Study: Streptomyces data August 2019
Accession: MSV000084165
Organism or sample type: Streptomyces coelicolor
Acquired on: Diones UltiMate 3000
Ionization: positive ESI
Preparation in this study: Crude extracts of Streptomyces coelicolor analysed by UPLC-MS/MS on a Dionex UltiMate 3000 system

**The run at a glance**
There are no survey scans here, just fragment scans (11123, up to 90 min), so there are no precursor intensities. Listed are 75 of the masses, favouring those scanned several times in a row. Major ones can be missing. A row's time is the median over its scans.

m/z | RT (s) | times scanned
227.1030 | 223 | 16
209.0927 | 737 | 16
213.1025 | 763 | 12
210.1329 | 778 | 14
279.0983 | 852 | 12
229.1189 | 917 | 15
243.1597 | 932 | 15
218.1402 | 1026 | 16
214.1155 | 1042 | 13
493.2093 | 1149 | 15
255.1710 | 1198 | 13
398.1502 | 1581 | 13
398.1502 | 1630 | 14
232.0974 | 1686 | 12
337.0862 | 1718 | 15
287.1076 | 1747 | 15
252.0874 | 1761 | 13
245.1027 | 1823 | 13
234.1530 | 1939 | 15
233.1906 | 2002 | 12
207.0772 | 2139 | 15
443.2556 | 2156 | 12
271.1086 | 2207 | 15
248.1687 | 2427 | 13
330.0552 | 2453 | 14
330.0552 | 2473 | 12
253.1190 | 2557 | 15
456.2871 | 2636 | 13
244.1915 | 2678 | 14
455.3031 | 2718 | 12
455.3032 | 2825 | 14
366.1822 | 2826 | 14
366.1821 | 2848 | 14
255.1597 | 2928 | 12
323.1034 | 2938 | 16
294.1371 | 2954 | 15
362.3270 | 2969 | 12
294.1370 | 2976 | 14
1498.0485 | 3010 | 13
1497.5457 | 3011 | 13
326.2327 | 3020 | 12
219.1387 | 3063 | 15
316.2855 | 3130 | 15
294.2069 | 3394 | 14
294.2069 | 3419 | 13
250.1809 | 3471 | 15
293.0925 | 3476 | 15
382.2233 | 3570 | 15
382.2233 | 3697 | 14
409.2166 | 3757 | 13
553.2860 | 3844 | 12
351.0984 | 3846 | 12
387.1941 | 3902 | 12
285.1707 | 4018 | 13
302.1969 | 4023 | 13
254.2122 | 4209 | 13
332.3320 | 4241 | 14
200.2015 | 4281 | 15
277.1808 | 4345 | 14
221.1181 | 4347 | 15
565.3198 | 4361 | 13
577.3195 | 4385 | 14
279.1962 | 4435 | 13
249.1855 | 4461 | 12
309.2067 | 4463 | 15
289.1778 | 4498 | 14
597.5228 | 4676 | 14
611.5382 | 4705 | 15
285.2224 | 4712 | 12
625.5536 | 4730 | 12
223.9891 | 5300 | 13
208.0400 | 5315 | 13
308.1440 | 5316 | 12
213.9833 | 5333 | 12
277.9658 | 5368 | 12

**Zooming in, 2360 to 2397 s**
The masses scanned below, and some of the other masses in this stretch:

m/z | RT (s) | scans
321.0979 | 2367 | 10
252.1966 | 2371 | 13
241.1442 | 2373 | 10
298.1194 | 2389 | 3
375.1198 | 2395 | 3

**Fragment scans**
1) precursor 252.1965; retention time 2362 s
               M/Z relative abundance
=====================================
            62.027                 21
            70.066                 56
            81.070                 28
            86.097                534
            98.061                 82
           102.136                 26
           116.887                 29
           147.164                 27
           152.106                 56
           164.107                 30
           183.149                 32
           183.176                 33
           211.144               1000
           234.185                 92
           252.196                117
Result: Best ion formula, uncertain: C15H26NO2+. This scan alone may not settle the call. Some main peaks are unassigned, so the spectrum may be mixed.

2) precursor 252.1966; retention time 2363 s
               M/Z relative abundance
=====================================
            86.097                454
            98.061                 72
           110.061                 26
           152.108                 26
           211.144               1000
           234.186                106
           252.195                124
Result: Best ion formula, uncertain: C15H26NO2+. Some main peaks are unassigned, so the spectrum may be mixed.

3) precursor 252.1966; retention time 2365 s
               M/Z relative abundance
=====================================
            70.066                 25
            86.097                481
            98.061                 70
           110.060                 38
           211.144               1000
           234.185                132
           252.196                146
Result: Best ion formula, uncertain: C15H26NO2+. Some main peaks are unassigned, so the spectrum may be mixed.

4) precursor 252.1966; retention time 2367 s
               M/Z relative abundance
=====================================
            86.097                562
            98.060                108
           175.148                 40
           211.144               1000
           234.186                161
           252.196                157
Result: Best ion formula, uncertain: C15H26NO2+. Some main peaks are unassigned, so the spectrum may be mixed.

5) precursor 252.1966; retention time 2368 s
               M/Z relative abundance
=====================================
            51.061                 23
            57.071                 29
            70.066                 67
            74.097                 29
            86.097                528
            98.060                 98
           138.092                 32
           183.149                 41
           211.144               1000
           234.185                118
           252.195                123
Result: Best ion formula, uncertain: C15H26NO2+. Some main peaks are unassigned, so the spectrum may be mixed.

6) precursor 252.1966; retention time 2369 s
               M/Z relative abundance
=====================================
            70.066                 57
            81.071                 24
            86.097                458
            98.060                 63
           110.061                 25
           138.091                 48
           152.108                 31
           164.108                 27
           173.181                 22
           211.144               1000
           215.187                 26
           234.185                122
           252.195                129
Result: Best ion formula, uncertain: C15H26NO2+. Some main peaks are unassigned, so the spectrum may be mixed.

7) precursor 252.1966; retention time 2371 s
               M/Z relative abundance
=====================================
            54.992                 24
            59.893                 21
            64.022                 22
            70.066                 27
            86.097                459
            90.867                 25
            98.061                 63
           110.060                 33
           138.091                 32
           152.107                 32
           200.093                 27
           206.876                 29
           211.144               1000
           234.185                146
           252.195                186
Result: Best ion formula, uncertain: C15H26NO2+. Some main peaks are unassigned, so the spectrum may be mixed.

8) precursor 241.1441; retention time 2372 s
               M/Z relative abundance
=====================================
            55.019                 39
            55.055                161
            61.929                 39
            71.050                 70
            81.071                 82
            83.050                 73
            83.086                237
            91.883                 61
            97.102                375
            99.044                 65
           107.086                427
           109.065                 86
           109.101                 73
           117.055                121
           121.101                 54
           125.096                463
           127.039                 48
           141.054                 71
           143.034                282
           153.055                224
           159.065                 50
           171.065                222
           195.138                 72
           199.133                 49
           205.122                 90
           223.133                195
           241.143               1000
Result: Composition C13H21O4+; not identified further.
Peak assignments:
- 55.055: C4H7+ (loss of C9H14O4)
- 71.050: C4H7O+ (loss of C9H14O3)
- 81.071: C6H9+ (loss of C7H12O4)
- 83.050: C5H7O+ (loss of C8H14O3)
- 83.086: C6H11+ (loss of C7H10O4)
- 97.102: C7H13+ (loss of C6H8O4)
- 99.044: C5H7O2+ (loss of C8H14O2)
- 107.086: C8H11+ (loss of C5H10O4)
- 109.065: C7H9O+ (loss of C6H12O3)
- 109.101: C8H13+ (loss of C5H8O4)
- 117.055: C5H9O3+ (loss of C8H12O)
- 121.101: C9H13+ (loss of C4H8O4)
- 125.096: C8H13O+ (loss of C5H8O3)
- 127.039: C6H7O3+ (loss of C7H14O)
- 141.054: C7H9O3+ (loss of C6H12O)
- 143.034: C6H7O4+ (loss of C7H14)
- 153.055: C8H9O3+ (loss of C5H12O)
- 159.065: C7H11O4+ (loss of C6H10)
- 171.065: C8H11O4+ (loss of C5H10)
- 195.138: C12H19O2+ (loss of CH2O2)
- 199.133: C11H19O3+ (loss of C2H2O)
- 205.122: C13H17O2+ (loss of 2 H2O)
- 223.133: C13H19O3+ (loss of H2O)
- 241.143: C13H21O4+ precursor

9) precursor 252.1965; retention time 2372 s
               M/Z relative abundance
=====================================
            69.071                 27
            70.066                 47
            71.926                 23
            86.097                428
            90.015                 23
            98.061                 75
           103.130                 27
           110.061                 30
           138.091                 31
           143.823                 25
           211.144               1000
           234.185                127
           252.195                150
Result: Best ion formula, uncertain: C15H26NO2+. Some main peaks are unassigned, so the spectrum may be mixed.

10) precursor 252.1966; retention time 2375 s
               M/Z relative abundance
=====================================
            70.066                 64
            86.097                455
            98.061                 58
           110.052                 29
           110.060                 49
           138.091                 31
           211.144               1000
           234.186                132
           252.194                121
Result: Best ion formula, uncertain: C15H26NO2+. Some main peaks are unassigned, so the spectrum may be mixed.

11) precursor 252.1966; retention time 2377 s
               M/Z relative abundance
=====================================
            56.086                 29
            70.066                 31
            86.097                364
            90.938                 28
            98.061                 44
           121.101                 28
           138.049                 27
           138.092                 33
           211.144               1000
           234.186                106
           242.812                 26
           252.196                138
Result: Best ion formula, uncertain: C15H26NO2+. This scan alone may not settle the call. Some main peaks are unassigned, so the spectrum may be mixed.

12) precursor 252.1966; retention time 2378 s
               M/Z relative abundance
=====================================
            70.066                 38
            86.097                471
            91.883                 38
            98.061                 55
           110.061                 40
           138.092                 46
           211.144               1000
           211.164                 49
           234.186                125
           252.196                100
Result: Best ion formula, uncertain: C15H26NO2+. This scan alone may not settle the call. Some main peaks are unassigned, so the spectrum may be mixed.

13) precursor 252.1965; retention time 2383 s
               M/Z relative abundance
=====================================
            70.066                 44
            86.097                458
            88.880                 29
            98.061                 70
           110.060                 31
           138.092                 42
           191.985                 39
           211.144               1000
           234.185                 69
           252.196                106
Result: Composition C15H26NO2+; not identified further. This scan alone may not settle the call. Some main peaks are unassigned, so the spectrum may be mixed.

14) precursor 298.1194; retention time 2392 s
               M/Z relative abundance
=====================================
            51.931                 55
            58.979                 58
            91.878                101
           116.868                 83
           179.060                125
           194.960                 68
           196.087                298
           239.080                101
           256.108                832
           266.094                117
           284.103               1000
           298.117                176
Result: C16H16N3O3+; most likely C16H15N3O3 as [M+H]+. No structure assigned.
Chance of each structure for C16H15N3O3 [M+H]+:
- COC(=O)c1cc2c([nH]c3ccccc32)c(CNC(C)=O)n1 (in silico): 16%
- COC(=O)c1cc2c([nH]c3ccc(NC(C)=O)cc32)c(C)n1: 10%
- COC(=O)c1cc(C#CCNC(C)=O)c2cccc(N)c2n1: 4%
- other: 70%
Peak assignments:
- 179.060: C12H7N2+ (loss of C4H9NO3)
- 196.087: C12H10N3+ (loss of C4H6O3)
- 256.108: C14H14N3O2+ (loss of C2H2O)
- 284.103: C15H14N3O3+ (loss of CH2)
- 298.117: C16H16N3O3+ precursor

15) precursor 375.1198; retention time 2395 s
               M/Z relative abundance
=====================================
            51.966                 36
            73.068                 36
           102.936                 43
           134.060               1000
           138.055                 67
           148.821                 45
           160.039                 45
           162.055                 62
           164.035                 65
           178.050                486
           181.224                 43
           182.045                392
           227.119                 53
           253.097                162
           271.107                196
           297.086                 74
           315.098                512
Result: C18H19N2O7+; most likely C18H18N2O7 as [M+H]+. No structure assigned.
Peak assignments:
- 134.060: C8H8NO+
- 138.055: C7H8NO2+
- 160.039: C9H6NO2+
- 162.055: C9H8NO2+
- 164.035: C8H6NO3+
- 178.050: C9H8NO3+ (loss of C9H11NO4)
- 182.045: C8H8NO4+ (loss of C10H11NO3)
- 227.119: C14H15N2O+ (loss of C4H4O6)
- 253.097: C15H13N2O2+ (loss of C3H6O5)
- 271.107: C15H15N2O3+ (loss of C3H4O4)
- 315.098: C16H15N2O5+ (loss of C2H4O2)

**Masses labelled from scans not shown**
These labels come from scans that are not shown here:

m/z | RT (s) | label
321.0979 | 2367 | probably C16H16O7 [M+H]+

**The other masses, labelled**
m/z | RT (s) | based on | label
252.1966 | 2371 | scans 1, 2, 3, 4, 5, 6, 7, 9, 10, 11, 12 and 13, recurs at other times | tentatively C15H26NO2+ (the spectrum may be mixed) (perhaps background, or a peak's tail)
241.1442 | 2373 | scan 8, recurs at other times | C13H21O4+ (perhaps background, or a peak's tail)
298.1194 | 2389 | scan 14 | probably C16H15N3O3 [M+H]+
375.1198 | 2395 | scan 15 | probably C18H18N2O7 [M+H]+